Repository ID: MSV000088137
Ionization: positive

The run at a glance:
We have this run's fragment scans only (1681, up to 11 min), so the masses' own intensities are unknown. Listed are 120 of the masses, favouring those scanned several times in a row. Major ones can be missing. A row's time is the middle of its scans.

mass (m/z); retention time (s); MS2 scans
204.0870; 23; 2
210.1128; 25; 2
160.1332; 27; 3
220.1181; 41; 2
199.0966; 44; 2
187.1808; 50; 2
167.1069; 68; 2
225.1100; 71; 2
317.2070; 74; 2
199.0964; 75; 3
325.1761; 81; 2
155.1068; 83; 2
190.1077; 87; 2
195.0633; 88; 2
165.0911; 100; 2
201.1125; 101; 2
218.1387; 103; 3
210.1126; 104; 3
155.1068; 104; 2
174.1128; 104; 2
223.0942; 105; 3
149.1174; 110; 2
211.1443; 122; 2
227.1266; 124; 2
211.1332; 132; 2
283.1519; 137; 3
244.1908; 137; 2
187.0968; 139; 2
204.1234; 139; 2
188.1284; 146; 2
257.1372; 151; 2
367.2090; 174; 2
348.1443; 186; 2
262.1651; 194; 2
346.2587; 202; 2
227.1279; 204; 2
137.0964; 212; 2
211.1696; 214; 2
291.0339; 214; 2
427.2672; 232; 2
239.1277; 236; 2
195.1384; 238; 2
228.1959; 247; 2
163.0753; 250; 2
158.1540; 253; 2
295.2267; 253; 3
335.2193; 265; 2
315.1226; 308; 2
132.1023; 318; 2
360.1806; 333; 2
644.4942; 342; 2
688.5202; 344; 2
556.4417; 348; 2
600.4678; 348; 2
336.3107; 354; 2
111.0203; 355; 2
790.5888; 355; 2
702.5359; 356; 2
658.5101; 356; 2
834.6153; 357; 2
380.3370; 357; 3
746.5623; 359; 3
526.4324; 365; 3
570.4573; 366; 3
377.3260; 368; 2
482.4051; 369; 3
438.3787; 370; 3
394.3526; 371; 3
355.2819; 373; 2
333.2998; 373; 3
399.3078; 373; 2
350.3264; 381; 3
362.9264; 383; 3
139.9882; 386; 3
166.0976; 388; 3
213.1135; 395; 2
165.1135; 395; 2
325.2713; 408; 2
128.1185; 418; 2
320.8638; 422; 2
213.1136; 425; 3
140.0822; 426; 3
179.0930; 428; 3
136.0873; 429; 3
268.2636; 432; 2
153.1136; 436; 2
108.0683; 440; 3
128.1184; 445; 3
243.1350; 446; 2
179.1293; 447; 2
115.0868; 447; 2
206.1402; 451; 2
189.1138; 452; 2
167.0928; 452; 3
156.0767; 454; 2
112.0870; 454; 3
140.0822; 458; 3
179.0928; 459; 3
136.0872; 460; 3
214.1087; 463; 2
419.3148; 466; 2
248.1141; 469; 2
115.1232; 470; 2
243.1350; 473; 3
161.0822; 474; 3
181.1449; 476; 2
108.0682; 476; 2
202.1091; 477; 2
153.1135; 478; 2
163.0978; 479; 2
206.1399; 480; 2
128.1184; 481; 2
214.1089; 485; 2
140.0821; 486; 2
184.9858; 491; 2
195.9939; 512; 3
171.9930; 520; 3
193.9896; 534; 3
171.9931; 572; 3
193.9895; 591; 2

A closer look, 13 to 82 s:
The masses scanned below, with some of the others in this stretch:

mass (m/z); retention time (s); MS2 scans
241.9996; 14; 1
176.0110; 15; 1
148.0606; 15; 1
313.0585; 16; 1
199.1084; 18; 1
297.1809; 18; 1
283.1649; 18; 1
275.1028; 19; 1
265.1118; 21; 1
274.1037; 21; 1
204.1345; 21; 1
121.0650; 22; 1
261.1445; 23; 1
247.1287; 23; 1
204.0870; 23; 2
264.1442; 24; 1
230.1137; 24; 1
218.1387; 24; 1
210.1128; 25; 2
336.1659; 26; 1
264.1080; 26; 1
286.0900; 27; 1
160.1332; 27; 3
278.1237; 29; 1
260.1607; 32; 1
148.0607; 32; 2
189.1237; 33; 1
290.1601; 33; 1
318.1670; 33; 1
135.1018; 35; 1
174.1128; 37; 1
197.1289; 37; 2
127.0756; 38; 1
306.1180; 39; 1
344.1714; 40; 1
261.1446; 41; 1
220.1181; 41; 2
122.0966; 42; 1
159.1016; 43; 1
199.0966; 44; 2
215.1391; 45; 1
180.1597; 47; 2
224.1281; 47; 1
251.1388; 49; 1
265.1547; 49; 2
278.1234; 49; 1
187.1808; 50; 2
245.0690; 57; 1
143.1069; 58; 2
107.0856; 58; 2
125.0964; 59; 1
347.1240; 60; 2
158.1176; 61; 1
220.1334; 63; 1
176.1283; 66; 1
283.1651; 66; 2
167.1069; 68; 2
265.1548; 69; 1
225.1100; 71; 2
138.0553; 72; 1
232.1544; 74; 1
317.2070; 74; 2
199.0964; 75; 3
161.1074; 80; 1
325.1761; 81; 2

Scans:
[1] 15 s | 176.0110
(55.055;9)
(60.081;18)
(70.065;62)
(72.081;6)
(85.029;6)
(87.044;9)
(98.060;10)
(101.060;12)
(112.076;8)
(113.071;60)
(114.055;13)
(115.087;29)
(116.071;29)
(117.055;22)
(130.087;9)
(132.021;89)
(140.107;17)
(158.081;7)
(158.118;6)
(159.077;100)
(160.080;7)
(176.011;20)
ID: Mass differences fit CO2 to 132.021. By mass alone: 87.044 C4H7O2+, 85.029 C4H5O2+, 55.055 C4H7+.

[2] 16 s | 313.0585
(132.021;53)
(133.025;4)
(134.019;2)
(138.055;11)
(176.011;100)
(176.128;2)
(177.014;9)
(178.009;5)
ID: Tentative formulas, best first: C12H14N2O6P+, score 0.23. By mass alone: 138.055 C7H8NO2+.

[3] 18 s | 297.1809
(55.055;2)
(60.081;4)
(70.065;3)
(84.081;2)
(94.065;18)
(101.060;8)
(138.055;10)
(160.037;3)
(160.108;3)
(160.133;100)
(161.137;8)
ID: Fragment formulas: 160.133 C8H18NO2+, 138.055 C7H8NO2+, 101.060 C5H9O2+, 94.065 C6H8N+. Ion formula probably C15H25N2O4+. Confidence 0.76.
Candidates for C15H21NO4 [M+NH4]+, with the chance of each:
Salcaprozic acid, O=C(O)CCCCCCCNC(=O)c1ccccc1O, p=0.29
none of these, p=0.71

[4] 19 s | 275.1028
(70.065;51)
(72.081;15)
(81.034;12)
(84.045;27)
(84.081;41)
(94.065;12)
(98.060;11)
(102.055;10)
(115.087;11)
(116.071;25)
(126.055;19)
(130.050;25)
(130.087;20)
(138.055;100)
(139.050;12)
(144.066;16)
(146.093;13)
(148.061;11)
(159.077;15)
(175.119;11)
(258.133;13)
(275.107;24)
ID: The ion at 138.055 would be the monomer if this is a proton-bound dimer. Tentative formulas, best first: C14H15N2O4+, score 0.71. If right, neutral C14H14N2O4, [M+H]+. Under C14H15N2O4+: fragments: 138.055 C7H8NO2+, 84.081 C5H10N+, 70.065 C4H8N+.

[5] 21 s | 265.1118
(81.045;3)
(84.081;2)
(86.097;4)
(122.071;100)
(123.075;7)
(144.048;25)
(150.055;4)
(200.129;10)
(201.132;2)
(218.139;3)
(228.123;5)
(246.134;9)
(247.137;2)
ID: Assigned product ions: 144.048 C6H10NOS+, 122.071 C6H8N3+. The ion is C12H17N4OS+. Confidence 1.00. Likely class: Diazines.

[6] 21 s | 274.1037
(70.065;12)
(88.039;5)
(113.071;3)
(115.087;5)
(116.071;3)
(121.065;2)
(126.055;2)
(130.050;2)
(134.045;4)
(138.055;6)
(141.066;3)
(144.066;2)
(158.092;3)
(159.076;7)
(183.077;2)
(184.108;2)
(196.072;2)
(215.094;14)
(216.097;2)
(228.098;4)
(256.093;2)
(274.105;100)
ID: Likely formula C10H15N3O6 ([M+H]+, ion C10H16N3O6+). Confidence 0.82.

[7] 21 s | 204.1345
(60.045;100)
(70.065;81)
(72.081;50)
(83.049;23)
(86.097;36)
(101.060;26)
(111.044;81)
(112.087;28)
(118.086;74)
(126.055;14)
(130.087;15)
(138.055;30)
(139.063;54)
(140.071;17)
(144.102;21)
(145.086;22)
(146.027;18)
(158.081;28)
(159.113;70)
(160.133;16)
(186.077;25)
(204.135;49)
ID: Peaks explained: 159.113 C7H15N2O2+, 118.086 C5H12NO2+, 111.044 C6H7O2+, 72.081 C4H10N+, 70.065 C4H8N+, 60.045 C2H6NO+. Likely formula C8H17N3O3 ([M+H]+, ion C8H18N3O3+). Confidence 0.79.

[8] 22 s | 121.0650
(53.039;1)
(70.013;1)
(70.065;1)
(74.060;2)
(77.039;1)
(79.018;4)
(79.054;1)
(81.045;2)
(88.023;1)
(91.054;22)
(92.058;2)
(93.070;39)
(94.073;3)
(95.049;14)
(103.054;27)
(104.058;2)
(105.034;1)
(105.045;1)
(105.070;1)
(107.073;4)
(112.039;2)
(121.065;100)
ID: Fragments: 103.054 C8H7+, 93.070 C7H9+. The ion is C8H9O+. Confidence 1.00.

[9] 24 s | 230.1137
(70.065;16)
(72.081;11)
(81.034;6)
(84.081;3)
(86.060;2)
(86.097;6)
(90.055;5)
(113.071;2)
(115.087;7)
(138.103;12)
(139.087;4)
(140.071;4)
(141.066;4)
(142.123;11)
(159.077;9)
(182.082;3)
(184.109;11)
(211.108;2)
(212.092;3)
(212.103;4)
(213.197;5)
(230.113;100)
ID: Likely formula C9H15N3O4 ([M+H]+, ion C9H16N3O4+). Confidence 0.84.

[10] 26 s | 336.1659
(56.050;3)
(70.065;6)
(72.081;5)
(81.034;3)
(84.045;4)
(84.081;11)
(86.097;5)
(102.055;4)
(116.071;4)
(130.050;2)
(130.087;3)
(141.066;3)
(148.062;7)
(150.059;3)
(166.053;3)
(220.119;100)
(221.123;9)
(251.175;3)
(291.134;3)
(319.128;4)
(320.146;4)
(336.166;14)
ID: Fragment formulas: 220.119 C10H14N5O+, 148.062 C6H6N5+, 84.081 C5H10N+, 70.065 C4H8N+. Ion formula probably C15H22N5O4+. Confidence 0.55.
Candidates for C15H21N5O4 [M+H]+, with the chance of each:
2  -Deoxy-trans-zeatin riboside, CC(=CCNc1ncnc2c1ncn2C1CC(O)C(CO)O1)CO, p=0.10
none of these, p=0.90

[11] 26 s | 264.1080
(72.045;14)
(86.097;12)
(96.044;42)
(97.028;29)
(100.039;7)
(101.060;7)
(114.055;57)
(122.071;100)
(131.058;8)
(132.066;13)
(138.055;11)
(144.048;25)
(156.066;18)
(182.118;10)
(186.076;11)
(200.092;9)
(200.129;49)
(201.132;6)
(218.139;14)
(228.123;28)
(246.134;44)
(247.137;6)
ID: Assigned ions: 114.055 C5H8NO2+, 97.028 C5H5O2+, 96.044 C5H6NO+. Ion formula probably C10H18NO7+.

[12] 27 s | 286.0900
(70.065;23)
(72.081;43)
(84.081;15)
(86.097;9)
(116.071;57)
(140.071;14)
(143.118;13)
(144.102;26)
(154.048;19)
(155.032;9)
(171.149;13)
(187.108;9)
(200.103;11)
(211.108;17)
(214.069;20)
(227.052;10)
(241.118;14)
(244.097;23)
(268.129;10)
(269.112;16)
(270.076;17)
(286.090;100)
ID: The ion is C10H17NNaO7+. This ion alone may not settle the call. Confidence 0.94.

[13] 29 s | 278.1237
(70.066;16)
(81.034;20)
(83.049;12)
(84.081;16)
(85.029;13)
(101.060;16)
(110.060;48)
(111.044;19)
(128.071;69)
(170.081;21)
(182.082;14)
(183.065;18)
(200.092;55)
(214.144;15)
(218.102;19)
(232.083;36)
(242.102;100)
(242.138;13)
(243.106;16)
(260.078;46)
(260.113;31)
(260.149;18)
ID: Likely formula C11H19NO7 ([M+H]+, ion C11H20NO7+). Confidence 0.94.

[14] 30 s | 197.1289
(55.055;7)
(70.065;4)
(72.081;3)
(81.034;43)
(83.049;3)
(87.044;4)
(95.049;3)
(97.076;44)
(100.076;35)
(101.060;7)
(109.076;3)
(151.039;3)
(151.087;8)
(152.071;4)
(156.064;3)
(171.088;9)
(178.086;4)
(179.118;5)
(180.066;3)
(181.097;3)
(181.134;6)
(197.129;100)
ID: Assigned ions: 100.076 C5H10NO+, 97.076 C5H9N2+, 81.034 C5H5O+. Ion formula probably C10H17N2O2+. Confidence 0.59.

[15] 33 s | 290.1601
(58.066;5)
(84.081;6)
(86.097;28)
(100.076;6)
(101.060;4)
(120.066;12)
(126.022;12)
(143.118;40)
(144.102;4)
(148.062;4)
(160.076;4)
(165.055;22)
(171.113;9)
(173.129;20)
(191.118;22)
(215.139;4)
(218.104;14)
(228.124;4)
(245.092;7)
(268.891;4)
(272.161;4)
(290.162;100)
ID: Assigned ions: 191.118 C11H15N2O+, 143.118 C7H15N2O+, 86.097 C5H12N+. Ion formula probably C14H20N5O2+. Confidence 0.61.

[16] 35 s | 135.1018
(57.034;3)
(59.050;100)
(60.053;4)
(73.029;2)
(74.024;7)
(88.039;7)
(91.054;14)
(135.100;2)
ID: Likely formula C6H14O3 ([M+H]+, ion C6H15O3+). Confidence 0.96.

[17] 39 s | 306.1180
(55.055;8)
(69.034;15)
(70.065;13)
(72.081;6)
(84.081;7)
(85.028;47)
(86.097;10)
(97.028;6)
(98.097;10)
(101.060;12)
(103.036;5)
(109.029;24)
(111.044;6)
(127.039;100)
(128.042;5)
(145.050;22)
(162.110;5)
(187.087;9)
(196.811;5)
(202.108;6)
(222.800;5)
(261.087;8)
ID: Assigned product ions: 145.050 C6H9O4+, 127.039 C6H7O3+, 109.029 C6H5O2+, 85.028 C4H5O2+. Likely formula C12H16O8 ([M+NH4]+, ion C12H20NO8+). Confidence 0.95.
Candidates for C12H16O8 [M+NH4]+, with the chance of each:
2-(2,4-dihydroxyphenoxy)-6-(hydroxymethyl)oxane-3,4,5-triol, OCC1OC(Oc2ccc(O)cc2O)C(O)C(O)C1O, p=0.07
Glucosylisomaltol, CC(=O)c1occc1OC1OC(CO)C(O)C(O)C1O, p=0.05
2-(2,5-dihydroxyphenoxy)-6-(hydroxymethyl)oxane-3,4,5-triol, OCC1OC(Oc2cc(O)ccc2O)C(O)C(O)C1O, p=0.03
O=c1cccc(COC2OC(CO)C(O)C(O)C2O)o1, p=0.03
none of these, p=0.82

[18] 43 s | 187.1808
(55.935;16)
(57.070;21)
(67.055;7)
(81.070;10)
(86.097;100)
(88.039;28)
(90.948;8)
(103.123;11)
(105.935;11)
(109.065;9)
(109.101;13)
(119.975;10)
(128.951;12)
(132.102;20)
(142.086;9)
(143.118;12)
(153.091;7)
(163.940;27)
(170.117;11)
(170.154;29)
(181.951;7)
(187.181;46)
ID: Fragment formulas: 170.154 C10H20NO+, 109.101 C8H13+, 86.097 C5H12N+, 57.070 C4H9+. Likely formula C10H22N2O ([M+H]+, ion C10H23N2O+). Confidence 0.90.
Candidates for C10H22N2O [M+H]+, with the chance of each:
C5:0 Cadaverine, CCCCC(=O)NCCCCCN (in silico), p=0.11
none of these, p=0.89

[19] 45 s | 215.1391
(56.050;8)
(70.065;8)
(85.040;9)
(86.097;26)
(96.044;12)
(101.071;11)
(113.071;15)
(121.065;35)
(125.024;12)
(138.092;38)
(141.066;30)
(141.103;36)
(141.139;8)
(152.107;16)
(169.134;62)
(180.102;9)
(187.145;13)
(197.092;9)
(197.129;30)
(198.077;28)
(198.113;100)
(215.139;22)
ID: Likely formula C10H18N2O3 ([M+H]+, ion C10H19N2O3+). Confidence 0.92.

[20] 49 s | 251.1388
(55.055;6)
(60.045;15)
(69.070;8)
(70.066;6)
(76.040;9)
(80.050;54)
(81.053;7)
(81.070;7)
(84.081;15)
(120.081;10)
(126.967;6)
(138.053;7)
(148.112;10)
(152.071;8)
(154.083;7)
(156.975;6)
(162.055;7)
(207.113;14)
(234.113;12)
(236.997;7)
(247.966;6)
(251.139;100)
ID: Fragments: 207.113 C11H15N2O2+, 84.081 C5H10N+, 80.050 C5H6N+, 60.045 C2H6NO+. The ion is C13H19N2O3+. Confidence 0.96.

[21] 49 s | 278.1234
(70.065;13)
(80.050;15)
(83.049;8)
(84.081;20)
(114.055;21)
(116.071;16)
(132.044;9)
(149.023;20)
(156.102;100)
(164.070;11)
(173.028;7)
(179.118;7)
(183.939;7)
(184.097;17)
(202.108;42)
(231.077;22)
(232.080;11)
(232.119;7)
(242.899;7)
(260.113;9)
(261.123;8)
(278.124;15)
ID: Likely formula C11H19NO7 ([M+H]+, ion C11H20NO7+). Confidence 0.95. Likely class: Carboxylic acids and derivatives.

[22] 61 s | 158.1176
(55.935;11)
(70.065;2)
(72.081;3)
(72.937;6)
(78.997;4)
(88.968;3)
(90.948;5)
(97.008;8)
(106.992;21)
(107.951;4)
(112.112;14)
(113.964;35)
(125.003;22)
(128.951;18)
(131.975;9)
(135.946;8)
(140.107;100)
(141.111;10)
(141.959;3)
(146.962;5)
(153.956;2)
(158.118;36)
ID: Fragment formulas: 140.107 C8H14NO+, 112.112 C7H14N+. The ion is C8H16NO2+. Confidence 1.00.

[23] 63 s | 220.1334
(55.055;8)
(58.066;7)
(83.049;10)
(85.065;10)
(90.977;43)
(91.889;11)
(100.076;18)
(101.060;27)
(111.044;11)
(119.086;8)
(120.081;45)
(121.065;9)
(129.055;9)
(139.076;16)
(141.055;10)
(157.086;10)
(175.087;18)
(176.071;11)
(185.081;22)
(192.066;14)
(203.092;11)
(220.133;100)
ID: Ion formula probably C13H18NO2+. Confidence 0.80.
Candidates for C13H19NO3 [M+H-H2O]+, with the chance of each:
CC=C(C)C(=O)OCC1=CCN2CCC(O)C12, p=0.16
7-Angelylretronecine, CC=C(C)C(=O)OC1CCN2CC=C(CO)C12, p=0.08
none of these, p=0.76

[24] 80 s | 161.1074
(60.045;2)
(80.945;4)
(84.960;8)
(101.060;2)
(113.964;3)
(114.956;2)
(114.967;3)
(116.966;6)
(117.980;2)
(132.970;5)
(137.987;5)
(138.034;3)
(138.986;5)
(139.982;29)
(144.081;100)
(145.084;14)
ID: Likely formula C10H12N2 ([M+H]+, ion C10H13N2+). Confidence 0.98.
Candidates for C10H12N2 [M+H]+, with the chance of each:
Tryptamine, NCCc1c[nH]c2ccccc12, p=0.38
1-(1H-indol-3-yl)ethanamine, CC(N)c1c[nH]c2ccccc12, p=0.03
none of these, p=0.59

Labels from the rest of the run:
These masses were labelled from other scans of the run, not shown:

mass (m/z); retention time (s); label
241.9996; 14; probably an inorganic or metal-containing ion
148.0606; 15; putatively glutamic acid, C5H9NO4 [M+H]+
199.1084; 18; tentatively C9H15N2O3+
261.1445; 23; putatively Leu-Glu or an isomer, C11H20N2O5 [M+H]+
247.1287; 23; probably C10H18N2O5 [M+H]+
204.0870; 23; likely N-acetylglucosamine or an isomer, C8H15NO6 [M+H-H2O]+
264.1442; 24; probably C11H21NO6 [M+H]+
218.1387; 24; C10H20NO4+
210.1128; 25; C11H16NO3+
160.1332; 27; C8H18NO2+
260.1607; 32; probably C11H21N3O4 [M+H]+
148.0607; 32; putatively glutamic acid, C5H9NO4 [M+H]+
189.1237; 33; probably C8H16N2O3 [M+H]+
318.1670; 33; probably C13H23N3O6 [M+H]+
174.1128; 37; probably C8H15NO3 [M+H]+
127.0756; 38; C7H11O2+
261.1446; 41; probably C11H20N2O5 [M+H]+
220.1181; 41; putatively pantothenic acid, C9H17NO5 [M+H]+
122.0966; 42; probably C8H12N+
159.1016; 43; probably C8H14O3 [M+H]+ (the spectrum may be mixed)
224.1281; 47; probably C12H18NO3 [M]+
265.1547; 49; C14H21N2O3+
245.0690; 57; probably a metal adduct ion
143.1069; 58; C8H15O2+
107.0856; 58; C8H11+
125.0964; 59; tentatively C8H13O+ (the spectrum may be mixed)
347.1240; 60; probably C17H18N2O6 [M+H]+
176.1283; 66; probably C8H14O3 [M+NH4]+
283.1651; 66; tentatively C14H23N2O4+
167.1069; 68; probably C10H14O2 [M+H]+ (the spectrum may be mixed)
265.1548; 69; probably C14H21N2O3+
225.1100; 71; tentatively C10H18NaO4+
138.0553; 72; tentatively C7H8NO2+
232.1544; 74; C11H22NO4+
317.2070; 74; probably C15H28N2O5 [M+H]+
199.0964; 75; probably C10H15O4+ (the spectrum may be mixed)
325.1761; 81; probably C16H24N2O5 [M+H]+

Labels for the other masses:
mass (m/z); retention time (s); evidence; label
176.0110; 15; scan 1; unknown
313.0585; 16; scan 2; unknown
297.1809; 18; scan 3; tentatively C15H25N2O4+
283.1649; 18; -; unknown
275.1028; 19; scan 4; unknown
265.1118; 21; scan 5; C12H17N4OS+
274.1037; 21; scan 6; probably C10H15N3O6 [M+H]+
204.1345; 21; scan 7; probably C8H17N3O3 [M+H]+
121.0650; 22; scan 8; C8H9O+
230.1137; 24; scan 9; probably C9H15N3O4 [M+H]+
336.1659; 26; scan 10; tentatively C15H22N5O4+
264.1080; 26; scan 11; tentatively C10H18NO7+
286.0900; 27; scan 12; probably C10H17NNaO7+
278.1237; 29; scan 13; probably C11H19NO7 [M+H]+
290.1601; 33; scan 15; tentatively C14H20N5O2+
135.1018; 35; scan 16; probably C6H14O3 [M+H]+
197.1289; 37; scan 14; tentatively C10H17N2O2+
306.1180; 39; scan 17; probably C12H16O8 [M+NH4]+
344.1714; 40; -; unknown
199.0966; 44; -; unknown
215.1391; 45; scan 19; probably C10H18N2O3 [M+H]+
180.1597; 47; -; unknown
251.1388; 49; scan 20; C13H19N2O3+
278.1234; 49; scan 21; probably C11H19NO7 [M+H]+
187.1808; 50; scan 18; probably C10H22N2O [M+H]+
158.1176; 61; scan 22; C8H16NO2+
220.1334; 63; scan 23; tentatively C13H18NO2+
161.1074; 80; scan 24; probably C10H12N2 [M+H]+